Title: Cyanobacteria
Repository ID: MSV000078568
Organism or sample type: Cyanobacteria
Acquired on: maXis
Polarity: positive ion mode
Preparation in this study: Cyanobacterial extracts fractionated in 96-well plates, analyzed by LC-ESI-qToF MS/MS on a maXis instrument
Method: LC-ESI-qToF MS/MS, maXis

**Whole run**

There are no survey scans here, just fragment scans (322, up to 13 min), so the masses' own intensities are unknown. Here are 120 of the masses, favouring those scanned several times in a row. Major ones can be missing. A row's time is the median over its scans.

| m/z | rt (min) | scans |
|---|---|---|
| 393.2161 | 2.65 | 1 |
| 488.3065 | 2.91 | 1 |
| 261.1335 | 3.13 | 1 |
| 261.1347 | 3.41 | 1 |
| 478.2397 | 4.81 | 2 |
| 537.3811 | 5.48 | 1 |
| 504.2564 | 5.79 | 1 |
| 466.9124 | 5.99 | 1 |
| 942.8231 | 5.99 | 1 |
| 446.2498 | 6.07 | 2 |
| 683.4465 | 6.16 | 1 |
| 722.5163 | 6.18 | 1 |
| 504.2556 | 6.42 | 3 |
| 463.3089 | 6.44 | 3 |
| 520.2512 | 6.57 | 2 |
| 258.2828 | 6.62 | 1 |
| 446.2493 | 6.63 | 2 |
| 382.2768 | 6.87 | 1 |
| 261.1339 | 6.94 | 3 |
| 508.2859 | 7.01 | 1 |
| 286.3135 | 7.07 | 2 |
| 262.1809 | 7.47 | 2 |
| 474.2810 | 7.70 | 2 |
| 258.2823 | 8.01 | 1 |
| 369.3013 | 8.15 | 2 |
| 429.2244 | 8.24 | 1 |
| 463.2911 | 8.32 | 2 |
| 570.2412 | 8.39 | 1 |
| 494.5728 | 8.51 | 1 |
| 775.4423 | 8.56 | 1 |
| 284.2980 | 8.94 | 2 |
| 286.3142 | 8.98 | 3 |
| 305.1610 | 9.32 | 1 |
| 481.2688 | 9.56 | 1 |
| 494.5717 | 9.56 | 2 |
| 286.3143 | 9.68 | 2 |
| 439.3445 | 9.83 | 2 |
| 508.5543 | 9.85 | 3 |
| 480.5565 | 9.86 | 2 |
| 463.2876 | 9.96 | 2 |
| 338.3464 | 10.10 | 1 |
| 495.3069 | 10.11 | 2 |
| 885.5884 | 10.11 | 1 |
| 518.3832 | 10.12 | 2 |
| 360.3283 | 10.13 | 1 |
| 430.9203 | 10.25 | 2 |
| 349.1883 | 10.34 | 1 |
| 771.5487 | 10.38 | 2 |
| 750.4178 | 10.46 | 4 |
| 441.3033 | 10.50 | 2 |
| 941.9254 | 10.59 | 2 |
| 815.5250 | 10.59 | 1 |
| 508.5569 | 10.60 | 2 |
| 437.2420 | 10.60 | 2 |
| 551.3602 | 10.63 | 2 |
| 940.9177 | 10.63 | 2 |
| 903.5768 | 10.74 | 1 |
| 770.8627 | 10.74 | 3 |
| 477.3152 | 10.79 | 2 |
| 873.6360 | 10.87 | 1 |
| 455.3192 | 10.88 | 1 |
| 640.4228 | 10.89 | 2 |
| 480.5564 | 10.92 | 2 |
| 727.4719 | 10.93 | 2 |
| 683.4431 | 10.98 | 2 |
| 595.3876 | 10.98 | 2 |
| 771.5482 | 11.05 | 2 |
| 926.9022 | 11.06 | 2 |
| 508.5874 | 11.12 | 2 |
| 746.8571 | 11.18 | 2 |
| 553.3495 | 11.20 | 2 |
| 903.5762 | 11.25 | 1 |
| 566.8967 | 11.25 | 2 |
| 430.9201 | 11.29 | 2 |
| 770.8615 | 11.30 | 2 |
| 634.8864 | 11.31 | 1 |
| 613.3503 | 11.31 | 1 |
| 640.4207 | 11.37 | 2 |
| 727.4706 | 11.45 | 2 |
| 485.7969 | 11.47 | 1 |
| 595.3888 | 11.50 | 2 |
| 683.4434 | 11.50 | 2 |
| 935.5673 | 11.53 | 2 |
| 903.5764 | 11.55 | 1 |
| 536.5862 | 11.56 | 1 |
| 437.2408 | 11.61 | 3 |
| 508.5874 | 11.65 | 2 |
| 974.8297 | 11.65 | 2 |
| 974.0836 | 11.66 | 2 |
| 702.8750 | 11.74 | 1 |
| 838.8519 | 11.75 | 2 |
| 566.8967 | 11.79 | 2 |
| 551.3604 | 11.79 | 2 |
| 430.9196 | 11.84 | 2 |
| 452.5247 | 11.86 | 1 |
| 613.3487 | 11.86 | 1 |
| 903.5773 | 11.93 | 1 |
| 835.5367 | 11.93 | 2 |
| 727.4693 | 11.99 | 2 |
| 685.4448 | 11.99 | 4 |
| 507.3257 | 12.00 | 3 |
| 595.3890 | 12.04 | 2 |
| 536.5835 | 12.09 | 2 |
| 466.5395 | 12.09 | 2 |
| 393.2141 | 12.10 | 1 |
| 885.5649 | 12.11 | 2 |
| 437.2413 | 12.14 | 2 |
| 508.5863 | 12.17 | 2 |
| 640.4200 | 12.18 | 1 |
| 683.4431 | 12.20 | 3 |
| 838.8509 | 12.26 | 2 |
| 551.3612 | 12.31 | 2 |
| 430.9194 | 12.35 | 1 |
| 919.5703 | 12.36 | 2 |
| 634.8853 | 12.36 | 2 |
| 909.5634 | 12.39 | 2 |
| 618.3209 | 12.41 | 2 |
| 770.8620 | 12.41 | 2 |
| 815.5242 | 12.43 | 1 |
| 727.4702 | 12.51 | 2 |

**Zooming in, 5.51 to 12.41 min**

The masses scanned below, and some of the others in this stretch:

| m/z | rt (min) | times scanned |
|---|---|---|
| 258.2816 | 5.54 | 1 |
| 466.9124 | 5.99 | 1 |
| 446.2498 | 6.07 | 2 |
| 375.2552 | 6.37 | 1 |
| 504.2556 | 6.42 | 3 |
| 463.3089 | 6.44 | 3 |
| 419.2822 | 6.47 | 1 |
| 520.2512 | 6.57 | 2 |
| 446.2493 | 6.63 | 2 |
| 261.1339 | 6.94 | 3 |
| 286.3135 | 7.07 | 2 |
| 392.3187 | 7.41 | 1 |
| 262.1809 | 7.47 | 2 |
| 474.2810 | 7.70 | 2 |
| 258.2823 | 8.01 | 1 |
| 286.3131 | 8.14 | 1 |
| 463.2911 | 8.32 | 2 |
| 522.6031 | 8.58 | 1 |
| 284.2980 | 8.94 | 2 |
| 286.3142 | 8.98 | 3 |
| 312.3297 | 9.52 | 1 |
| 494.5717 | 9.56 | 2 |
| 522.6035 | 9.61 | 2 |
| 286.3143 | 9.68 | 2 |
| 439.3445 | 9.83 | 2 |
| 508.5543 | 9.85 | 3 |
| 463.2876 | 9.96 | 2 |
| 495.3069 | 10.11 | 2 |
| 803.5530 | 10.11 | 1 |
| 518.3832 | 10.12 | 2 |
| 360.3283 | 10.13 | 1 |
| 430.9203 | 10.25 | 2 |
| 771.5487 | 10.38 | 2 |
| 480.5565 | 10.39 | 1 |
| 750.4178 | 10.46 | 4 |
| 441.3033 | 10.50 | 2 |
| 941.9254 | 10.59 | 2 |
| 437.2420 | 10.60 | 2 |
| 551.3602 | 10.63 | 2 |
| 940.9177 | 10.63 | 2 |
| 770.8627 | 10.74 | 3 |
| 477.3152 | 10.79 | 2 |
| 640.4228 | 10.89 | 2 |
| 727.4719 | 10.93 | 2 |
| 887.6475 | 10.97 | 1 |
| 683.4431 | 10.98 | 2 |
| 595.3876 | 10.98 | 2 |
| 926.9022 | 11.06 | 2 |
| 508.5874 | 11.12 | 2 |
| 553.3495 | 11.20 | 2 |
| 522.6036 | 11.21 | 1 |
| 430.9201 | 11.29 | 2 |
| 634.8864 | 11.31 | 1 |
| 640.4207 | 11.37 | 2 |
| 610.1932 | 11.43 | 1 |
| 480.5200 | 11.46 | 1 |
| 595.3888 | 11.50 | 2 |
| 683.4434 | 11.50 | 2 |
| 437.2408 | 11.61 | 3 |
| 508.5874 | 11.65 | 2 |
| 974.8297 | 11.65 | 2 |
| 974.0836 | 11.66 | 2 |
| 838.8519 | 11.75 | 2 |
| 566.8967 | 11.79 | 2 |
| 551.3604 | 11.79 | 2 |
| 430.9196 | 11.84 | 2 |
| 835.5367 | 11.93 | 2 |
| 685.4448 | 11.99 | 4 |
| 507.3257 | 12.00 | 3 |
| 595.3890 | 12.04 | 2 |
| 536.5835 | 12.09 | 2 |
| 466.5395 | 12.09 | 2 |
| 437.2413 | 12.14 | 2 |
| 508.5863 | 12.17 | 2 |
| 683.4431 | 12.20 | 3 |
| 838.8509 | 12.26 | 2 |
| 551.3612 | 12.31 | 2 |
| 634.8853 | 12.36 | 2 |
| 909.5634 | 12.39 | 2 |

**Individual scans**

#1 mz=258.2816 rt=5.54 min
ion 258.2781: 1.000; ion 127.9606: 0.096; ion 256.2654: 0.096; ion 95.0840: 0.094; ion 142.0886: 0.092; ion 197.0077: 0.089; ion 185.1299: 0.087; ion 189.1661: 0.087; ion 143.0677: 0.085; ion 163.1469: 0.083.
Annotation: Best ion formula, uncertain: C16H36NO+. This scan alone may not settle the call.

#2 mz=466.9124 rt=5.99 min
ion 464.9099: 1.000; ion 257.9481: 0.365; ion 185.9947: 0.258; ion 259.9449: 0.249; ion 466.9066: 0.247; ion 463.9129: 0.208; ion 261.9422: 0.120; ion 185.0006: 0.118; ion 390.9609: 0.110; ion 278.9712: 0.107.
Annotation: Likely inorganic or metal-containing ion.

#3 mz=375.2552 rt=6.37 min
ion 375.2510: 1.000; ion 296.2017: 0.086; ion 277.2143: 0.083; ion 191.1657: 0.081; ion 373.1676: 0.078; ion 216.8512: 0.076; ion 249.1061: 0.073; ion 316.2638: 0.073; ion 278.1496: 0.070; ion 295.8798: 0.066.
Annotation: Best ion formula, uncertain: C21H36NaO4+. This ion alone may not settle the call.

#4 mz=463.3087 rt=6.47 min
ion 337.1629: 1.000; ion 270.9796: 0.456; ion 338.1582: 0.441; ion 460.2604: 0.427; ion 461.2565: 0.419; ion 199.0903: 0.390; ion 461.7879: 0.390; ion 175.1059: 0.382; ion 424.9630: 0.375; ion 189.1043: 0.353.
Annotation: Best ion formula, uncertain: C25H44NaO6+. This ion alone may not settle the call.

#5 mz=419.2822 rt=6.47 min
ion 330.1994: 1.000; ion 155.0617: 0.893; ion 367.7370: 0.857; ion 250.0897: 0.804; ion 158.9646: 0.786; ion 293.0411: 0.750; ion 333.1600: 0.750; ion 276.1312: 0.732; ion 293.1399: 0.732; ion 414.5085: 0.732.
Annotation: Best ion formula, uncertain: C23H40NaO5+. This ion alone may not settle the call.

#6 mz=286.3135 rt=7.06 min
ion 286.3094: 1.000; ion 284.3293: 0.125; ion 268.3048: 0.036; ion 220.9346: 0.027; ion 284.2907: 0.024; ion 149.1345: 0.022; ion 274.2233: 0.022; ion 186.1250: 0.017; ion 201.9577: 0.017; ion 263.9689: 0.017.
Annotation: The ion is C18H40NO+. This scan alone may not settle the call.

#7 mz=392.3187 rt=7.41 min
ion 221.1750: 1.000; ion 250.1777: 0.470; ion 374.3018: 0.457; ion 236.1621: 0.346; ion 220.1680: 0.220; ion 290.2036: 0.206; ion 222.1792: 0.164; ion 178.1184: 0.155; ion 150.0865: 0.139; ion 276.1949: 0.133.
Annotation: Best ion formula, uncertain: C24H42NO3+. This scan alone may not settle the call.
Assigned peaks: 220.1680: C14H22NO+; 236.1621: C14H22NO2+; 250.1777: C15H24NO2+; 276.1949: C17H26NO2+; 374.3018: C24H40NO2+

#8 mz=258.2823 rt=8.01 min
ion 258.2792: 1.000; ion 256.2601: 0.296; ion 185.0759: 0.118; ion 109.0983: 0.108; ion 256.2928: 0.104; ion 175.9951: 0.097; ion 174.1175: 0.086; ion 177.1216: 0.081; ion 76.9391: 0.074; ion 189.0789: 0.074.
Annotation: Best ion formula, uncertain: C16H36NO+. This scan alone may not settle the call.

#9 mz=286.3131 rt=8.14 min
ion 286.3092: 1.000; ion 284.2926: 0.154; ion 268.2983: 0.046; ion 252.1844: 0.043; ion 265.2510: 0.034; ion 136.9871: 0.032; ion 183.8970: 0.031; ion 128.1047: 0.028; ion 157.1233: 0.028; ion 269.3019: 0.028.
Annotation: Best ion formula, uncertain: C18H40NO+. This scan alone may not settle the call.

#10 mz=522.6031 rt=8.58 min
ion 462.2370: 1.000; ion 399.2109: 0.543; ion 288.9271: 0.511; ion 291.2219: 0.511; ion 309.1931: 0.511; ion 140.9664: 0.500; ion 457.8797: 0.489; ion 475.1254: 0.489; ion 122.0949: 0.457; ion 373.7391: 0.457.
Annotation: Best ion formula, uncertain: C36H76N+. This scan alone may not settle the call.

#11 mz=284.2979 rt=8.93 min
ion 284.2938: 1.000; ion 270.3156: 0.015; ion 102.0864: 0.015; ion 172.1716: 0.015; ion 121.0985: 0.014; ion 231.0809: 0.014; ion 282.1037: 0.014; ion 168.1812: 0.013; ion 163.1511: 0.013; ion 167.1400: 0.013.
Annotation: Best ion formula, uncertain: C18H38NO+. This scan alone may not settle the call.

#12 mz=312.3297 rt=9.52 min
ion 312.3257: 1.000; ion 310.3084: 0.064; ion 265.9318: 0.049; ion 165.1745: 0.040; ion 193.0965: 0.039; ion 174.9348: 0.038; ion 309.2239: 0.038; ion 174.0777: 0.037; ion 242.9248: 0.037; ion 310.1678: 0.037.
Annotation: Best ion formula, uncertain: C20H42NO+. This scan alone may not settle the call.

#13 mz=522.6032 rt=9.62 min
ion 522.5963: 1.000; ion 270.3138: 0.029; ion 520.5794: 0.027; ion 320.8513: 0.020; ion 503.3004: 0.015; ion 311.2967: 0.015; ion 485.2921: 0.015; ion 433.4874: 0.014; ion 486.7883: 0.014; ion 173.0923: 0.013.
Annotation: Best ion formula, uncertain: C36H76N+. This scan alone may not settle the call.

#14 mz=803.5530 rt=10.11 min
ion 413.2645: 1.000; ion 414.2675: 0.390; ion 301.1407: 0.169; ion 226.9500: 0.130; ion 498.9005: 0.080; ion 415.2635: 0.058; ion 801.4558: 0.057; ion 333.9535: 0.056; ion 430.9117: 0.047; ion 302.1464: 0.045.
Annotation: Best ion formula, uncertain: C48H76NaO8+. This scan alone may not settle the call.

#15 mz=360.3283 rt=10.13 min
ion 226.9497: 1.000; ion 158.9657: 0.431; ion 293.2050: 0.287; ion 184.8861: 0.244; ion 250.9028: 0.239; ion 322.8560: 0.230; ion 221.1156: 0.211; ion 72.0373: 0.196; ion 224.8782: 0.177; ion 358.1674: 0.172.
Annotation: Best ion formula, uncertain: C22H43NNaO+. This ion alone may not settle the call.

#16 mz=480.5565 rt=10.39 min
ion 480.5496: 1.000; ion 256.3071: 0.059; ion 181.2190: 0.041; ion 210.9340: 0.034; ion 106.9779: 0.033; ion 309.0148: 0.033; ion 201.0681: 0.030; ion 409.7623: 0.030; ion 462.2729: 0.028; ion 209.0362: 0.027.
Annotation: Best ion formula, uncertain: C33H70N+. This scan alone may not settle the call.

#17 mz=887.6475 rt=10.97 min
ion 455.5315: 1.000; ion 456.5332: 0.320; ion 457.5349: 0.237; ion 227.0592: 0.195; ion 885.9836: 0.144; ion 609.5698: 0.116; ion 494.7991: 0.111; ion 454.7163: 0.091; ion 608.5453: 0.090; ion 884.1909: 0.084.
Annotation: Best ion formula, uncertain: C54H88NaO8+. This scan alone may not settle the call. Some main peaks are unassigned, so the spectrum may be mixed.

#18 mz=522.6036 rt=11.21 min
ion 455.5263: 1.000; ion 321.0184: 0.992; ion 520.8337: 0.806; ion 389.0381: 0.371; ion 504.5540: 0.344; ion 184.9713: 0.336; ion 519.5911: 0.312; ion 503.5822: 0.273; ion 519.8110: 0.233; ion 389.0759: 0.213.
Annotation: Best ion formula, uncertain: C36H76N+. This scan alone may not settle the call.

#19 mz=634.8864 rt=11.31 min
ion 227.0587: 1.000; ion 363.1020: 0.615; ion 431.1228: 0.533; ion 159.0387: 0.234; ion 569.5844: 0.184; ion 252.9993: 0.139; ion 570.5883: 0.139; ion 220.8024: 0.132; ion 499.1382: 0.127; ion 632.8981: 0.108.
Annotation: Likely inorganic or metal-containing ion. This scan alone may not settle the call.

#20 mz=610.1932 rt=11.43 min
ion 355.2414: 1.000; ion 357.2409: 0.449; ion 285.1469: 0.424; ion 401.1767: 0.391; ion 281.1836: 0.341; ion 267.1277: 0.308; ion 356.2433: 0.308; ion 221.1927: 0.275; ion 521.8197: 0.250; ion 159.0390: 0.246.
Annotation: Likely siloxane background ion. This scan alone may not settle the call.

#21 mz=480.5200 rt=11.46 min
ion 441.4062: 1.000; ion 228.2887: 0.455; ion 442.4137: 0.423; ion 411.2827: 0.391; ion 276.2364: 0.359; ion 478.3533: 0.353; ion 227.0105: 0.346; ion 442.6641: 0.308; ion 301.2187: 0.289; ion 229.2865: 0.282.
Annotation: Best ion formula, uncertain: C32H66NO+. This scan alone may not settle the call. Some main peaks are unassigned, so the spectrum may be mixed.

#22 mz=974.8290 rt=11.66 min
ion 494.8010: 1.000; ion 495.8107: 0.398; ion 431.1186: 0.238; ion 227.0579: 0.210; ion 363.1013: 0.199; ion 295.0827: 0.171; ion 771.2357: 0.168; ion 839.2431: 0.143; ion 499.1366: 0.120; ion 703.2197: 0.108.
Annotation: Best ion formula, uncertain: C63H108NO6+. This scan alone may not settle the call. Some main peaks are unassigned, so the spectrum may be mixed.

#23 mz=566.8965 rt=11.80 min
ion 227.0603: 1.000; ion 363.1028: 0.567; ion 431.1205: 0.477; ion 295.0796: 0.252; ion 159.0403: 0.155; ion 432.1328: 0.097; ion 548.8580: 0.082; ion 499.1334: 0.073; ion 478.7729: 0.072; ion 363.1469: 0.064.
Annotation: Likely inorganic or metal-containing ion. This scan alone may not settle the call.

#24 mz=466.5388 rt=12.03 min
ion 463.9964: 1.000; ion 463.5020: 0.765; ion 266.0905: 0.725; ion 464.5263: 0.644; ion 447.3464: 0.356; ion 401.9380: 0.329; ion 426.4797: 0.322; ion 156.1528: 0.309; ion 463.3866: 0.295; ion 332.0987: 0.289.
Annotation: Best ion formula, uncertain: C32H68N+. This scan alone may not settle the call.

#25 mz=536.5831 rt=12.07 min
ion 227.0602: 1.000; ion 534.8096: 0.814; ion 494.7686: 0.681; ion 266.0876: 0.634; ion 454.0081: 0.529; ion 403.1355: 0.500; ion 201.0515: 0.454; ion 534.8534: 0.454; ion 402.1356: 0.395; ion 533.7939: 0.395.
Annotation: Best ion formula, uncertain: C36H74NO+. This scan alone may not settle the call.

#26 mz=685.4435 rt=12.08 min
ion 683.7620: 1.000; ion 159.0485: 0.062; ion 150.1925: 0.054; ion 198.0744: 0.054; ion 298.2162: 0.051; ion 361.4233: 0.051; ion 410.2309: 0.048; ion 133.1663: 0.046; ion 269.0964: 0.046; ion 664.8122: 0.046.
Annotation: Best ion formula, uncertain: C42H63NaO4P+. This ion alone may not settle the call. Some main peaks are unassigned, so the spectrum may be mixed.

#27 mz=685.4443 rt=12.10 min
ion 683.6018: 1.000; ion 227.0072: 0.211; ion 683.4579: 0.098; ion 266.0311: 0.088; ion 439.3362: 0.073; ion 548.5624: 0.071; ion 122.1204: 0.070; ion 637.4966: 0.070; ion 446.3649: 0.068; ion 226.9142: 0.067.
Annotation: Best ion formula, uncertain: C42H63NaO4P+. This ion alone may not settle the call. Some main peaks are unassigned, so the spectrum may be mixed.

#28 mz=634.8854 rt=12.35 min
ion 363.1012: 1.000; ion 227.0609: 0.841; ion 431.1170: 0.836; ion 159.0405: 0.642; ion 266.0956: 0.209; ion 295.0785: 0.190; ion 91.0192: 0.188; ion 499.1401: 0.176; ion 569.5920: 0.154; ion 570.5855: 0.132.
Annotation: Likely inorganic or metal-containing ion. This scan alone may not settle the call.

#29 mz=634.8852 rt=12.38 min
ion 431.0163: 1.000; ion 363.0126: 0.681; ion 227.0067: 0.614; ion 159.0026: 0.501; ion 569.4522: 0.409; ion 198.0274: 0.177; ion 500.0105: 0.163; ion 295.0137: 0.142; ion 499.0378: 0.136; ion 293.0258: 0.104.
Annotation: Likely inorganic or metal-containing ion. This scan alone may not settle the call.

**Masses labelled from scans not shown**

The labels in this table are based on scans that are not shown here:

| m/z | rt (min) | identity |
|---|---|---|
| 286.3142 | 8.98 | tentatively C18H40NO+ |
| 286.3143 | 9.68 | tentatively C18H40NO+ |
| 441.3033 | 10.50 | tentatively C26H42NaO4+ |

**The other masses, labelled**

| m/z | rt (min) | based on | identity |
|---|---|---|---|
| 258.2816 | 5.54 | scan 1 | tentatively C16H36NO+ |
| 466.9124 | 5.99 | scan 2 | probably an inorganic or metal-containing ion |
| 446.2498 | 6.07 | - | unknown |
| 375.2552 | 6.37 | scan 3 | tentatively C21H36NaO4+ |
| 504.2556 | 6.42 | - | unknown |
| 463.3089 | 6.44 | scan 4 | tentatively C25H44NaO6+ |
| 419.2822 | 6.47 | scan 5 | tentatively C23H40NaO5+ |
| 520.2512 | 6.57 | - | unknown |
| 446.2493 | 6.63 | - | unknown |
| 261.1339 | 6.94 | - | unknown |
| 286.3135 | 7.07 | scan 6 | probably C18H40NO+ |
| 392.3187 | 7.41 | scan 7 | tentatively C24H42NO3+ |
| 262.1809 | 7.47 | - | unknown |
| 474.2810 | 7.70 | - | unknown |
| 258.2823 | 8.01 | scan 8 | tentatively C16H36NO+ |
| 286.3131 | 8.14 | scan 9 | tentatively C18H40NO+ |
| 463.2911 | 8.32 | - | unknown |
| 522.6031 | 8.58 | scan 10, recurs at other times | tentatively C36H76N+ (perhaps background, or a peak's tail) |
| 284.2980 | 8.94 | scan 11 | tentatively C18H38NO+ |
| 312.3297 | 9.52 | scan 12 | tentatively C20H42NO+ |
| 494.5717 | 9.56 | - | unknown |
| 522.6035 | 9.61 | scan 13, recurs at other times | tentatively C36H76N+ (perhaps background, or a peak's tail) |
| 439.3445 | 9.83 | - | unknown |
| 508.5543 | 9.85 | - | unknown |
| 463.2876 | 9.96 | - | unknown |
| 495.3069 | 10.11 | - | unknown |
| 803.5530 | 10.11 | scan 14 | tentatively C48H76NaO8+ |
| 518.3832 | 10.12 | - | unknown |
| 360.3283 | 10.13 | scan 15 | tentatively C22H43NNaO+ |
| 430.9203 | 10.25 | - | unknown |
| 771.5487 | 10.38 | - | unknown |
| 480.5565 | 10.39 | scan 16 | tentatively C33H70N+ |
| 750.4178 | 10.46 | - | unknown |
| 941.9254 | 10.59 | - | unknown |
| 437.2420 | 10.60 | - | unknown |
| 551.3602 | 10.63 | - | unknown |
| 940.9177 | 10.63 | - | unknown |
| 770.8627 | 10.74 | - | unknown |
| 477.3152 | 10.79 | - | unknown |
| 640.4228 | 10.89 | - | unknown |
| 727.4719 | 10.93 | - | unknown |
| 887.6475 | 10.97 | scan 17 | tentatively C54H88NaO8+ (the spectrum may be mixed) |
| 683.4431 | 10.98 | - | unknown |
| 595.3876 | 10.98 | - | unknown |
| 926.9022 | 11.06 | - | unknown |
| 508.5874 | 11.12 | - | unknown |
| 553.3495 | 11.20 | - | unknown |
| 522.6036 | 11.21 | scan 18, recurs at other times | tentatively C36H76N+ (perhaps background, or a peak's tail) |
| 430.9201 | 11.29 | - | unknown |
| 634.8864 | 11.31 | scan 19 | probably an inorganic or metal-containing ion |
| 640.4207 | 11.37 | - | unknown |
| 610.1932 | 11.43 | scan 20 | probably a siloxane background ion |
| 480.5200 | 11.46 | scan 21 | tentatively C32H66NO+ (the spectrum may be mixed) |
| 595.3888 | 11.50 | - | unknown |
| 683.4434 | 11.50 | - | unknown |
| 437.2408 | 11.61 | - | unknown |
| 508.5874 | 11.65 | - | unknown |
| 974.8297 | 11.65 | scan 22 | tentatively C63H108NO6+ (the spectrum may be mixed) |
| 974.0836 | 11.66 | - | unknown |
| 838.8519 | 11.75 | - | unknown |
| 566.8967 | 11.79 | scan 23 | probably an inorganic or metal-containing ion |
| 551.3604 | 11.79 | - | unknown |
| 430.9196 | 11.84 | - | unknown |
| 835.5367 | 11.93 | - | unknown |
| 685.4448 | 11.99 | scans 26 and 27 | tentatively C42H63NaO4P+ (the spectrum may be mixed) |
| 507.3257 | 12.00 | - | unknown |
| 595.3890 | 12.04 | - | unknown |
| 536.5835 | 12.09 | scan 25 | tentatively C36H74NO+ |
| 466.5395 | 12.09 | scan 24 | tentatively C32H68N+ |
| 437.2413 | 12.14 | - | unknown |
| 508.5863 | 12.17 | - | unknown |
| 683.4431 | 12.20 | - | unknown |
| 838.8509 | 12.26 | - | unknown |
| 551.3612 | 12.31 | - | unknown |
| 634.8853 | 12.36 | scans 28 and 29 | probably an inorganic or metal-containing ion |
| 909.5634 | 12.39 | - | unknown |